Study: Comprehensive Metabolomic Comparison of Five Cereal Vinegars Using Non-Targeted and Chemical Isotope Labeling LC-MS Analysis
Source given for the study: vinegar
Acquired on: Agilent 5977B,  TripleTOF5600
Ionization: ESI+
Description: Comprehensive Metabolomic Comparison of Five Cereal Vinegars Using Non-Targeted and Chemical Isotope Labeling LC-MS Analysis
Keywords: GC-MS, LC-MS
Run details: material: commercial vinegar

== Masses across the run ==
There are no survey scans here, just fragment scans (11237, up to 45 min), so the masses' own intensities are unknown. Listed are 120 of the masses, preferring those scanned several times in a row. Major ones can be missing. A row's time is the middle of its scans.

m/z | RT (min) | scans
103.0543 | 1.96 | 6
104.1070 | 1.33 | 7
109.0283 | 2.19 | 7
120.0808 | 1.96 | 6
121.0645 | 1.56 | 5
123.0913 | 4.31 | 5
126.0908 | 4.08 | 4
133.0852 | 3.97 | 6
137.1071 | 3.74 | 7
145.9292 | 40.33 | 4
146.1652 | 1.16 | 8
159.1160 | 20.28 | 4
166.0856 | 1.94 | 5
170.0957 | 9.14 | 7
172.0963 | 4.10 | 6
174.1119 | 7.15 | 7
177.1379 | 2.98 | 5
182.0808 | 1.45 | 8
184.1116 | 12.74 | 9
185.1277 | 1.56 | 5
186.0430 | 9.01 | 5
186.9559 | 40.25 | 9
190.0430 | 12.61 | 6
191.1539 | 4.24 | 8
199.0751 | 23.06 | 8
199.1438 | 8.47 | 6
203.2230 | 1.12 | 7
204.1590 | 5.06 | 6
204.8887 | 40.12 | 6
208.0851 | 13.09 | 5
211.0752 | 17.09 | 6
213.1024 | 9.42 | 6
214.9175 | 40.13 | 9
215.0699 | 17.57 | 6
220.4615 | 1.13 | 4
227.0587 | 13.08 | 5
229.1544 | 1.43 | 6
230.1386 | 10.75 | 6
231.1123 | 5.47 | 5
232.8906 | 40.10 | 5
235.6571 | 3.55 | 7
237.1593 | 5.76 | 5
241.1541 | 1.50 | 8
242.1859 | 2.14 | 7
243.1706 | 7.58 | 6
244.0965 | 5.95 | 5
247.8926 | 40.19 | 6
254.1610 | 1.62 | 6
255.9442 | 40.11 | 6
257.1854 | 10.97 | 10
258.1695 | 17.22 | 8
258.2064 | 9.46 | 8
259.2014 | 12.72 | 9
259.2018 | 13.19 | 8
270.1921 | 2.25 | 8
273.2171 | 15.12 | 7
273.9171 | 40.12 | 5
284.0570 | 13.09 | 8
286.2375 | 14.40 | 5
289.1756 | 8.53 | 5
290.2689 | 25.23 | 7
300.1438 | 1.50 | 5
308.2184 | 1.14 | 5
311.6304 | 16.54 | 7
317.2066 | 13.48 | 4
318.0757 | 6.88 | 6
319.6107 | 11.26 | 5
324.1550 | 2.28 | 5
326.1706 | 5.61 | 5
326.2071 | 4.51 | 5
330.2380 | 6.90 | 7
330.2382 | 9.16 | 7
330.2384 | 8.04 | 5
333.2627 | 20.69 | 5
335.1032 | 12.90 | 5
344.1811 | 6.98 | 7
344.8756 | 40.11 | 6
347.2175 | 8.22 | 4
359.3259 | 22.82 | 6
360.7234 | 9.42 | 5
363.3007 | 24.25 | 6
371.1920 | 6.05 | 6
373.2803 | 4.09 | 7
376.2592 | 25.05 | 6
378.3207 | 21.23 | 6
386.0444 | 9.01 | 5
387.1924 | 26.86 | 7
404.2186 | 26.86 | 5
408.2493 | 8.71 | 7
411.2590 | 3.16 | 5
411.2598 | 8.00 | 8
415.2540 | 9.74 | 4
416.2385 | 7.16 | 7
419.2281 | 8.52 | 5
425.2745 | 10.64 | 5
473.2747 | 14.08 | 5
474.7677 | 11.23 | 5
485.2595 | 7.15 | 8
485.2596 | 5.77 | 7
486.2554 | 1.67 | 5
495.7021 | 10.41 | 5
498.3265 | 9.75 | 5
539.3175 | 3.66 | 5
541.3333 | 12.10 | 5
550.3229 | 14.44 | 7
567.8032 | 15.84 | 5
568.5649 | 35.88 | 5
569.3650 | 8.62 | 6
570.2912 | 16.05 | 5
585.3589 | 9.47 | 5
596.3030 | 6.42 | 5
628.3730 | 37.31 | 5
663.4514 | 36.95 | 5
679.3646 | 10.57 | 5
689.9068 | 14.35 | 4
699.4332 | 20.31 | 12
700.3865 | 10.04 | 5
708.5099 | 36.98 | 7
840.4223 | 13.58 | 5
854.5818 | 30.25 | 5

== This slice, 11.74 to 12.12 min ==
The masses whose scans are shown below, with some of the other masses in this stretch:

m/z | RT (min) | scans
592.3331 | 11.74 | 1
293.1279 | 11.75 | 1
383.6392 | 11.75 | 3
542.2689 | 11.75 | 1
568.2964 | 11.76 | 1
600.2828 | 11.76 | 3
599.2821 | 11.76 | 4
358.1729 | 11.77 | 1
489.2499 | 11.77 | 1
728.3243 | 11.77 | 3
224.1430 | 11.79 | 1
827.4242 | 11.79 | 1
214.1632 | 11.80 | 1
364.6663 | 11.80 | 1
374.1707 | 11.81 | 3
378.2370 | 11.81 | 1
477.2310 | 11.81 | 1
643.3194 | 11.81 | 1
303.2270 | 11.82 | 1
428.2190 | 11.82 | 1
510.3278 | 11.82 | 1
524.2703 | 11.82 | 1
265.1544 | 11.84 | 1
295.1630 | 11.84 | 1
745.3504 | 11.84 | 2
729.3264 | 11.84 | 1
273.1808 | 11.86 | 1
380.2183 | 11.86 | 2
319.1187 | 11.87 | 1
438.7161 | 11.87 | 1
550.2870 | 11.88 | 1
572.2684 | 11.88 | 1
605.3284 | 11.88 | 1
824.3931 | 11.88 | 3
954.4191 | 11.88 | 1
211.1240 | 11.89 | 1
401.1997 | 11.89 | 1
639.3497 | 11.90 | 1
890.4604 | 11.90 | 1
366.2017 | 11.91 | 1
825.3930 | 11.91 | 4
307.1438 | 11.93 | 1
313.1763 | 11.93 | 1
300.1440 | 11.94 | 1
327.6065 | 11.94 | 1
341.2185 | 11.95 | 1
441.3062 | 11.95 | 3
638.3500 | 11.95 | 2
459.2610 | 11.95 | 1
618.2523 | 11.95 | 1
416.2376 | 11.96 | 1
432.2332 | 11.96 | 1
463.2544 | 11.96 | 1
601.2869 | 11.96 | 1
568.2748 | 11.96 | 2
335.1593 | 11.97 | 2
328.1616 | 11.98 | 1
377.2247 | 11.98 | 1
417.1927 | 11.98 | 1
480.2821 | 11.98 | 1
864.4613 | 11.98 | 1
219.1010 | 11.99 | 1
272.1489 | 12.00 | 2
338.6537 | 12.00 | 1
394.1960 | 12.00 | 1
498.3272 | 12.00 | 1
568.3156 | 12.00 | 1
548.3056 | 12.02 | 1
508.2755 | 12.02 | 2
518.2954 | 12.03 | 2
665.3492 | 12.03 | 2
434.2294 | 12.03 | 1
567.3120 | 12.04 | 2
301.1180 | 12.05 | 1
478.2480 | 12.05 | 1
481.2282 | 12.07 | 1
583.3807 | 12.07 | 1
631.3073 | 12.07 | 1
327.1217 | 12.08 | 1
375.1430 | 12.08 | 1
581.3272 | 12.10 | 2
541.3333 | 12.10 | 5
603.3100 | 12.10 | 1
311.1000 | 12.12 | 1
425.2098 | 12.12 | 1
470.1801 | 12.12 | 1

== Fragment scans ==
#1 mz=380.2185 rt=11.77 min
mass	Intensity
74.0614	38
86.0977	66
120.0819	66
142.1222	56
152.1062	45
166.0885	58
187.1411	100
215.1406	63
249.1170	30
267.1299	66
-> Ion formula C19H30N3O5+; adduct and structure open. Class: Polypeptides.
Assigned peaks:
86.0977 C5H12N+
120.0819 C8H10N+
142.1222 C8H16NO+
152.1062 C9H14NO+
215.1406 C10H19N2O3+
249.1170 C17H15NO+•

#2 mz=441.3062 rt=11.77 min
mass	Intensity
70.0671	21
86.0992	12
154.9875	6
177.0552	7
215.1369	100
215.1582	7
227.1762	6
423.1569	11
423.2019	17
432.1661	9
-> Ion formula C22H41N4O5+; adduct and structure open. A better scan would help confirm this.

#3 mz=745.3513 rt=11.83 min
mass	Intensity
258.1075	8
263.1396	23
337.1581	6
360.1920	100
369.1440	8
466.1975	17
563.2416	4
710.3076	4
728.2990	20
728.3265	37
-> Likely formula C34H45N7O11 ([M+NH4]+, ion C34H49N8O11+). Class: Polypeptides.
Assigned peaks:
263.1396 C14H19N2O3+
466.1975 C25H28N3O6+
728.3265 C34H46N7O11+ loss of NH3

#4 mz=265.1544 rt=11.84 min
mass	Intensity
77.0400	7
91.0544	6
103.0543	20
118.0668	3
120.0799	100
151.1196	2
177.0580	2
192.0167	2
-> [M+H]+ of C14H20N2O3; a weak lead is Phenylalanylvaline, CC(C)C(NC(=O)C(N)Cc1ccccc1)C(=O)O or something close to it. Class: Carboxylic acids and derivatives.
Assigned peaks:
91.0544 C7H7+
103.0543 C8H7+
120.0799 C8H10N+

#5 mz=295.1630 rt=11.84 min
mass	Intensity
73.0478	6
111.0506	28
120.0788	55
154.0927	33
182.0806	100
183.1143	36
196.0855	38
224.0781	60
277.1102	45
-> Likely formula C13H24N2O4 ([M+Na]+, ion C13H24N2NaO4+). Class: Carboxylic acids and derivatives. A better scan would help confirm this.
Assigned peaks:
120.0788 C6H11NNa+
182.0806 C9H12NO3+

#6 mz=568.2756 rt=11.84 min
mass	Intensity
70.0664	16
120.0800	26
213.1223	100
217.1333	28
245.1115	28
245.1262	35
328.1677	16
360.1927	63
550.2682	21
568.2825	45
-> Likely formula C29H37N5O7 ([M+H]+, ion C29H38N5O7+).
Structure candidates for C29H37N5O7 [M+H]+, most likely first:
O=C1CCC(C(=O)N2CCCC2C(=O)NC(Cc2ccccc2)C(=O)N2CCCC2C(=O)N2CCCC2C(=O)O)N1 (in silico) 0.17
none of these 0.83
Assigned peaks:
120.0800 C8H10N+
217.1333 C13H17N2O+
245.1115 C8H15N5O4+•
360.1927 C19H26N3O4+
550.2682 C29H36N5O6+ loss of H2O
568.2825 C29H38N5O7+ (precursor)

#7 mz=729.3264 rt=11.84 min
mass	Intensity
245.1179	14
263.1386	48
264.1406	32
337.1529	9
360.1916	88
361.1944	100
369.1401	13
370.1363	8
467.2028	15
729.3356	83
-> Likely formula C34H45N7O11 ([M+H]+, ion C34H46N7O11+). What was isolated is the M+1 isotope of that ion.

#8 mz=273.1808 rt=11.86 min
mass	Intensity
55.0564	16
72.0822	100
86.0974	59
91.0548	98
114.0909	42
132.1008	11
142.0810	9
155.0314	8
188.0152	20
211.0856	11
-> Likely formula C13H24N2O4 ([M+H]+, ion C13H25N2O4+). Class: Carboxylic acids and derivatives. A better scan would help confirm this.
Assigned peaks:
86.0974 C5H12N+
91.0548 C7H7+
114.0909 C6H12NO+

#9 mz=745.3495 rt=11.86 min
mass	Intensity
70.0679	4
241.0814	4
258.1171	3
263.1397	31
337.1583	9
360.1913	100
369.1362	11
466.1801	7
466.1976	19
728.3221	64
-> Likely formula C34H45N7O11 ([M+NH4]+, ion C34H49N8O11+). Class: Polypeptides.
Assigned peaks:
263.1397 C14H19N2O3+
466.1976 C25H28N3O6+
728.3221 C34H46N7O11+ loss of NH3

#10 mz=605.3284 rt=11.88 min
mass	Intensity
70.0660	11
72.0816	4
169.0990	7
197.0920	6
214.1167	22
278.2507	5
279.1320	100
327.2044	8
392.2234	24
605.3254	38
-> Likely formula C29H44N6O8 ([M+H]+, ion C29H45N6O8+). Class: Polypeptides.
Assigned peaks:
70.0660 C4H8N+
72.0816 C4H10N+
197.0920 C9H13N2O3+
214.1167 C7H14N6O2+•
327.2044 C15H27N4O4+
392.2234 C25H30NO3+
605.3254 C29H45N6O8+ (precursor)

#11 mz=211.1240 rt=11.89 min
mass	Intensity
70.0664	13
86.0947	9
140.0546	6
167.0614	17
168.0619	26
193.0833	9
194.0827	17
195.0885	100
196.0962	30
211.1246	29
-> Ion formula probably C14H15N2+. A better scan would help confirm this. Much of the strong signal is not assigned to this ion.

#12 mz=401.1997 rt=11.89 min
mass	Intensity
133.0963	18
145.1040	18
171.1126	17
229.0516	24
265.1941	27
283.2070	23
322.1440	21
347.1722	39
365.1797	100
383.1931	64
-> Losses from the precursor: 2 H2O to 365.1797. Fragments with one fitting formula: 133.0963 C5H13N2O2+. No confident formula. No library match.

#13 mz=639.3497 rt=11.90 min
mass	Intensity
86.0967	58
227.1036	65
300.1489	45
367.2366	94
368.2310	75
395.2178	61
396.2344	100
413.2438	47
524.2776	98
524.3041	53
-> Ion formula probably C29H48N7O9+. What was isolated is the M+1 isotope of that ion.

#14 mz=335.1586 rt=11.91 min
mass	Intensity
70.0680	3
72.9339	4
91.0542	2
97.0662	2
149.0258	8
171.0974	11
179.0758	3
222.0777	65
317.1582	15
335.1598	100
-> Likely formula C15H24N2O5 ([M+Na]+, ion C15H24N2NaO5+). Class: Carboxylic acids and derivatives. Another ion of the same compound would help confirm this.
Assigned peaks:
222.0777 C11H12NO4+
335.1598 C15H24N2NaO5+ (precursor)

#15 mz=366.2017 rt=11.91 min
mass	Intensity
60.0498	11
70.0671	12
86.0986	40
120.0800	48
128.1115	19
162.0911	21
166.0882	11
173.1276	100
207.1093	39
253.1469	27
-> [M+H]+ of C18H27N3O5; a weak lead is Ser-Leu-Phe, CC(C)CC(NC(=O)C(N)CO)C(=O)NC(Cc1ccccc1)C(=O)O or something close to it. Class: Polypeptides.
Structure candidates for C18H27N3O5 [M+H]+, most likely first:
Ser-Leu-Phe, CC(C)CC(NC(=O)C(N)CO)C(=O)NC(Cc1ccccc1)C(=O)O 0.26
Ser-Ile-Phe, CCC(C)C(NC(=O)C(N)CO)C(=O)NC(Cc1ccccc1)C(=O)O 0.07
none of these 0.67
Assigned peaks:
120.0800 C8H10N+
162.0911 C10H12NO+
173.1276 C8H17N2O2+
253.1469 C17H19NO+•

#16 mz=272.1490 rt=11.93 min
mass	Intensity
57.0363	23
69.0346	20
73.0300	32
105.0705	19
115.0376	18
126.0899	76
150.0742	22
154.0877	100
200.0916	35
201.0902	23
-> Fragments with one fitting formula: 105.0705 C8H9+, 69.0346 C4H5O+. No confident formula. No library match.

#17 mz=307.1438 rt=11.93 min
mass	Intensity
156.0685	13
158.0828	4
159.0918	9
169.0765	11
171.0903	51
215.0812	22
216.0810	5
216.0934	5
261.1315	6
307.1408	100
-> Losses from the precursor: C3H9NO2 to 216.0810. Fragments with one fitting formula: 159.0918 C10H11N2+. No confident formula. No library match.

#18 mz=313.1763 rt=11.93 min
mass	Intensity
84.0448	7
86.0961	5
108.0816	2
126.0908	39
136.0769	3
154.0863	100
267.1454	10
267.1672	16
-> Likely formula C15H24N2O5 ([M+H]+, ion C15H25N2O5+). Class: Carboxylic acids and derivatives.
Assigned peaks:
84.0448 C4H6NO+
86.0961 C5H12N+
126.0908 C7H12NO+
154.0863 C8H12NO2+
267.1454 C14H21NO4+•

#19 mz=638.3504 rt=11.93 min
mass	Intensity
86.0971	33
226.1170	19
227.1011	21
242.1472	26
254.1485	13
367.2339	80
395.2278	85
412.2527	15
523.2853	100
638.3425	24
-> Likely formula C29H47N7O9 ([M+H]+, ion C29H48N7O9+). Class: Polypeptides.
Assigned peaks:
86.0971 C5H12N+
242.1472 C6H20N5O5+
523.2853 C24H39N6O7+

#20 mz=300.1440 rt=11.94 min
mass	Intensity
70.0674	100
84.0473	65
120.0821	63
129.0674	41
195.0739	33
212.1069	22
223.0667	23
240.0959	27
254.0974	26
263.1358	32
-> Losses from the precursor: C6H12O6 to 120.0821. No confident formula. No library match.

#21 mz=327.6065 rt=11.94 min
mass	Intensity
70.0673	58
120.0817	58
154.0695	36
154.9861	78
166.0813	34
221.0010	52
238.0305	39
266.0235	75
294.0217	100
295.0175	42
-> Fragments with one fitting formula: 120.0817 C8H10N+. No confident formula. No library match.

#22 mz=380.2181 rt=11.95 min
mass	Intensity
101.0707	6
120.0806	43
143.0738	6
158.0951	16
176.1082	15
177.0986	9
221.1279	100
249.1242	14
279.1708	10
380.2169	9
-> [M+H]+ of C19H29N3O5; a weak lead is Thr-Phe-Leu, CC(C)CC(NC(=O)C(Cc1ccccc1)NC(=O)C(N)C(C)O)C(=O)O or something close to it. Class: Polypeptides.
Structure candidates for C19H29N3O5 [M+H]+, most likely first:
Thr-Phe-Leu, CC(C)CC(NC(=O)C(Cc1ccccc1)NC(=O)C(N)C(C)O)C(=O)O 0.22
Thr-Phe-Ile, CCC(C)C(NC(=O)C(Cc1ccccc1)NC(=O)C(N)C(C)O)C(=O)O 0.09
none of these 0.69
Assigned peaks:
101.0707 C4H9N2O+
120.0806 C8H10N+
176.1082 C11H14NO+
221.1279 C12H17N2O2+
249.1242 C13H17N2O3+
279.1708 C15H23N2O3+
380.2169 C19H30N3O5+ (precursor)

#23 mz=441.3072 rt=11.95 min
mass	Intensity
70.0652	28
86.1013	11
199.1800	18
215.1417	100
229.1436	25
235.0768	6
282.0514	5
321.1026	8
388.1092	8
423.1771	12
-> Likely formula C22H40N4O5 ([M+H]+, ion C22H41N4O5+). Class: Polypeptides.
Structure candidates for C22H40N4O5 [M+H]+, most likely first:
CCC(C)C(NC(=O)C(N)CC(C)C)C(=O)N1CCCC1C(=O)NC(C(=O)O)C(C)C (in silico) 0.04
CC(C)CC(N)C(=O)NC(CC(C)C)C(=O)N1CCCC1C(=O)NC(C(=O)O)C(C)C (in silico) 0.03
CCC(C)C(N)C(=O)NC(C(=O)N1CCCC1C(=O)NC(C(=O)O)C(C)C)C(C)CC (in silico) 0.03
none of these 0.90
Assigned peaks:
70.0652 C4H8N+
199.1800 C11H23N2O+
215.1417 C13H17N3+•
229.1436 C12H21O4+
235.0768 C16H11O2+

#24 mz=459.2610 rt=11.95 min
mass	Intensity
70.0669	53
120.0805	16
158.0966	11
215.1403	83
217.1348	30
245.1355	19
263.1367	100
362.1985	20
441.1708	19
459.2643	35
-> Fragments with one fitting formula: 158.0966 C11H12N+, 120.0805 C8H10N+. No confident formula. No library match.

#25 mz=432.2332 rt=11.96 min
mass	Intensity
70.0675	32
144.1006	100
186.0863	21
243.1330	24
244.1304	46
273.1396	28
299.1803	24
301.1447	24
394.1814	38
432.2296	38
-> No confident formula. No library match.

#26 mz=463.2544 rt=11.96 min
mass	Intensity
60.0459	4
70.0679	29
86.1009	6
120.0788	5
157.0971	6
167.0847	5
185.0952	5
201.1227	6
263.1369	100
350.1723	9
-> Likely formula C23H34N4O6 ([M+H]+, ion C23H35N4O6+). Class: Polypeptides.
Structure candidates for C23H34N4O6 [M+H]+, most likely first:
CCC(C)C(N)C(=O)NC(CO)C(=O)N1CCCC1C(=O)NC(Cc1ccccc1)C(=O)O (in silico) 0.05
CC(C)CC(N)C(=O)NC(CO)C(=O)N1CCCC1C(=O)NC(Cc1ccccc1)C(=O)O (in silico) 0.05
none of these 0.90
Assigned peaks:
157.0971 C7H13N2O2+
201.1227 C9H17N2O3+
350.1723 C17H24N3O5+

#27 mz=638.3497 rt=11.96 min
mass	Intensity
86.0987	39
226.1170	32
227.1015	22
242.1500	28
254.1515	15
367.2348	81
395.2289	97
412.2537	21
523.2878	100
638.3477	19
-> Likely formula C29H47N7O9 ([M+H]+, ion C29H48N7O9+). Class: Polypeptides.
Assigned peaks:
242.1500 C11H20N3O3+
254.1515 C12H20N3O3+
638.3477 C29H48N7O9+ (precursor)

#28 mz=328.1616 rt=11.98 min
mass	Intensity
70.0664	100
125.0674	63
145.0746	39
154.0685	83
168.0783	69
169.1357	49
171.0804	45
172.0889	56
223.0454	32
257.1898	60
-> No confident formula. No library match.

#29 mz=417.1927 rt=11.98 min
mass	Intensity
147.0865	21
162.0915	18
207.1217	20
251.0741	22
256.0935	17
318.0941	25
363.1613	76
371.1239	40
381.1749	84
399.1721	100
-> Losses from the precursor: 2 H2O to 381.1749, 3 H2O to 363.1613. No confident formula. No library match.

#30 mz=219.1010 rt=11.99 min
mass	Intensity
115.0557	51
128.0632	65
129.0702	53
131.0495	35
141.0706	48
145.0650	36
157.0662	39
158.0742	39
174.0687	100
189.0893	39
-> Ion formula C13H15O3+; adduct and structure open.
Assigned peaks:
128.0632 C10H8+•
129.0702 C10H9+ loss of C3H6O3
131.0495 C9H7O+ loss of C4H8O2
141.0706 C11H9+ loss of C2H6O3
145.0650 C10H9O+ loss of C3H6O2
174.0687 C11H10O2+•

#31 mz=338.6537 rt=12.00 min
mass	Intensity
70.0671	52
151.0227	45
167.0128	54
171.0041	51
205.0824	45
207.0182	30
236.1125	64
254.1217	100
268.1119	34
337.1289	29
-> No confident formula. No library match.

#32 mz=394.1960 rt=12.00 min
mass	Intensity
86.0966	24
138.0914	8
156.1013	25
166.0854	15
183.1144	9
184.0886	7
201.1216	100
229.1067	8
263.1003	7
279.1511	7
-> Likely formula C19H27N3O6 ([M+H]+, ion C19H28N3O6+).

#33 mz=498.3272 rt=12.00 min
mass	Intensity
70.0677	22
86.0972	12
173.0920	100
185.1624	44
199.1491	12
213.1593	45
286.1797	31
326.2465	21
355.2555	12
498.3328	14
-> Likely formula C24H43N5O6 ([M+H]+, ion C24H44N5O6+). Class: Polypeptides.
Assigned peaks:
86.0972 C5H12N+
173.0920 C7H13N2O3+
199.1491 C15H19+
213.1593 C11H21N2O2+
355.2555 C14H35N4O6+
498.3328 C24H44N5O6+ (precursor)

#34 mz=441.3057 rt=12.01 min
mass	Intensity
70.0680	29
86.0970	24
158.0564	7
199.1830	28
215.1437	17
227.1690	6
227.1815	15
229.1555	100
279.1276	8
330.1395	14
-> Likely formula C22H40N4O5 ([M+H]+, ion C22H41N4O5+). Class: Polypeptides. A better scan would help confirm this.
Assigned peaks:
86.0970 C5H12N+
158.0564 C5H8N3O3+
215.1437 C15H19O+
229.1555 C11H21N2O3+

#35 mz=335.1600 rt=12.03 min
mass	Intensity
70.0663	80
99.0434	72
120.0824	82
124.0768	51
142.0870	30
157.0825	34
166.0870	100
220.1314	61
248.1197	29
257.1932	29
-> Fragments with one fitting formula: 142.0870 C7H12NO2+, 124.0768 C7H10NO+, 70.0663 C4H8N+. No confident formula. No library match.

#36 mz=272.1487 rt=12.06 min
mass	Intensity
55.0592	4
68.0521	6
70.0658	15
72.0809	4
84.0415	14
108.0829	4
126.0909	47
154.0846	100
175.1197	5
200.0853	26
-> Losses from the precursor: C6H10O4 to 126.0909. Fragments with one fitting formula: 70.0658 C4H8N+. No confident formula. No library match.

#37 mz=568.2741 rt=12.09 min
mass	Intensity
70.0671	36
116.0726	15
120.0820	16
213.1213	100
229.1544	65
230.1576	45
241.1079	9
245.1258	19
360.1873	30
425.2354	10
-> Likely formula C29H37N5O7 ([M+H]+, ion C29H38N5O7+). A better scan would help confirm this.
Structure candidates for C29H37N5O7 [M+H]+, most likely first:
O=C1CCC(C(=O)N2CCCC2C(=O)NC(Cc2ccccc2)C(=O)N2CCCC2C(=O)N2CCCC2C(=O)O)N1 (in silico) 0.14
none of these 0.86
Assigned peaks:
120.0820 C8H10N+
213.1213 C8H15N5O2+•
229.1544 C11H21N2O3+
245.1258 C9H17N4O4+
360.1873 C14H26N5O6+

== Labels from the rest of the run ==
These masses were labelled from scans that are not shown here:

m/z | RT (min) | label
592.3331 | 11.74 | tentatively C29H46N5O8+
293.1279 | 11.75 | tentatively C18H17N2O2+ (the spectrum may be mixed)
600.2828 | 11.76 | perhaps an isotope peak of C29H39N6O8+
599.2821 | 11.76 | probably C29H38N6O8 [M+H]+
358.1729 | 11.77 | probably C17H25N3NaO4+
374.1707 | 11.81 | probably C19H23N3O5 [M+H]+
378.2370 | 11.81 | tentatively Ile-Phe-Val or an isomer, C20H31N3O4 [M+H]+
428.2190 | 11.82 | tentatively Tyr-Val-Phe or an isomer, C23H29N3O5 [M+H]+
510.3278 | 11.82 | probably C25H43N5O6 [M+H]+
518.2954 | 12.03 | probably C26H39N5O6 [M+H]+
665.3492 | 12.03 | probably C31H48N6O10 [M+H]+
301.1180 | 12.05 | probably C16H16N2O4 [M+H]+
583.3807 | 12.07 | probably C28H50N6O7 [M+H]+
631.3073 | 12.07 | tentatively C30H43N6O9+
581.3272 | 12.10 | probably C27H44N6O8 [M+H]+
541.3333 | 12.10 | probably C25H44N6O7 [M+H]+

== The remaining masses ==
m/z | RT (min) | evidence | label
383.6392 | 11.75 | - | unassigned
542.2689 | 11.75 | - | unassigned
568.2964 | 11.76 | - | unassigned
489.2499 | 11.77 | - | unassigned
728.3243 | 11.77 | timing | probably [M+H]+ of the molecule that gives 745.3504 (C34H45N7O11)
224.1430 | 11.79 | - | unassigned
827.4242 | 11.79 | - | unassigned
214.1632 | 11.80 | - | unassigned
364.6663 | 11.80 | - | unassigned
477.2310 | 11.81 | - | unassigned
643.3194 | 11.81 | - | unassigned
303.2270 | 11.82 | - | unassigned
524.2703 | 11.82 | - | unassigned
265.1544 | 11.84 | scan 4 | tentatively Phenylalanylvaline or an isomer, C14H20N2O3 [M+H]+
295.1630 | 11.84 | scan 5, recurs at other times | probably C13H24N2O4 [M+Na]+ (perhaps background, or a peak's tail)
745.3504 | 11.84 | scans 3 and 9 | probably C34H45N7O11 [M+NH4]+
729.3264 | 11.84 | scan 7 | perhaps an isotope peak of C34H46N7O11+
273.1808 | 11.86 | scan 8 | probably C13H24N2O4 [M+H]+
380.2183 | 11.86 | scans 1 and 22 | tentatively Thr-Phe-Leu or an isomer, C19H29N3O5 [M+H]+
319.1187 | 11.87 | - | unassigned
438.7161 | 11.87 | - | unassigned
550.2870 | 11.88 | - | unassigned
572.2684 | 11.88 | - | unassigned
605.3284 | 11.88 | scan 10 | probably C29H44N6O8 [M+H]+
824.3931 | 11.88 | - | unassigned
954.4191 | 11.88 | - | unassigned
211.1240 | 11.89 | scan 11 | tentatively C14H15N2+ (the spectrum may be mixed)
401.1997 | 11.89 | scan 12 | unassigned
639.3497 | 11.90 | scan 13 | perhaps an isotope peak of C29H48N7O9+
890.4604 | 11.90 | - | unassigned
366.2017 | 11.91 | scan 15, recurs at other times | tentatively Ser-Leu-Phe or an isomer, C18H27N3O5 [M+H]+ (perhaps background, or a peak's tail)
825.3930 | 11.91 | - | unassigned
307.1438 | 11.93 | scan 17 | unassigned
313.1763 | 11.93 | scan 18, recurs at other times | probably C15H24N2O5 [M+H]+ (perhaps background, or a peak's tail)
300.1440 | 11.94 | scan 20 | unassigned
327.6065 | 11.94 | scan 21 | unassigned
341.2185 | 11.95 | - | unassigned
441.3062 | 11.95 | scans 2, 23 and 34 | probably C22H40N4O5 [M+H]+
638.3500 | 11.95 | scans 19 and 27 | probably C29H47N7O9 [M+H]+
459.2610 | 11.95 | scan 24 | unassigned
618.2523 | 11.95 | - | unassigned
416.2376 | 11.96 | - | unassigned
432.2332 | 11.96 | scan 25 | unassigned
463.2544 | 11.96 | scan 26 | probably C23H34N4O6 [M+H]+
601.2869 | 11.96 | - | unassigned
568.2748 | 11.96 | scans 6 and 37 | probably C29H37N5O7 [M+H]+
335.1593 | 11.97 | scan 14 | probably C15H24N2O5 [M+Na]+
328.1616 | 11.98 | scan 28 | unassigned
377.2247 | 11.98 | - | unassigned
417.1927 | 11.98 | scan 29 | unassigned
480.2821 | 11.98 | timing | probably [M+NH4]+ of the molecule that gives 463.2544 (C23H34N4O6)
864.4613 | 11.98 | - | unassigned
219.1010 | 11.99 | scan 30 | C13H15O3+
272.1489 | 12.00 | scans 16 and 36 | unassigned
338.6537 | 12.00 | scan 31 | unassigned
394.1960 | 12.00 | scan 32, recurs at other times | probably C19H27N3O6 [M+H]+ (perhaps background, or a peak's tail)
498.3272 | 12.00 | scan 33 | probably C24H43N5O6 [M+H]+
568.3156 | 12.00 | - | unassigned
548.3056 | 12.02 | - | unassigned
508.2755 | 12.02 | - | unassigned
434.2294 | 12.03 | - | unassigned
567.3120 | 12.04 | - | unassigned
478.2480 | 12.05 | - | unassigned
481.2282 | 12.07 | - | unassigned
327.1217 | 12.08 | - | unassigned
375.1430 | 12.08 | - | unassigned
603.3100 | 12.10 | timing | probably [M+Na]+ of the molecule that gives 581.3272 (C27H44N6O8)
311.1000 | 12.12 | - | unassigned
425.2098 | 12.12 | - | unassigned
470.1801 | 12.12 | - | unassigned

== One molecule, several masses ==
- At 11.84 min, 2 masses probably come from one molecule, C34H45N7O11: 745.3504 [M+NH4]+ and 728.3243 [M+H]+.
- At 11.96 min, 2 masses probably come from one molecule, C23H34N4O6: 463.2544 [M+H]+ and 480.2821 [M+NH4]+.
- At 12.10 min, 2 masses probably come from one molecule, C27H44N6O8: 581.3272 [M+H]+ and 603.3100 [M+Na]+.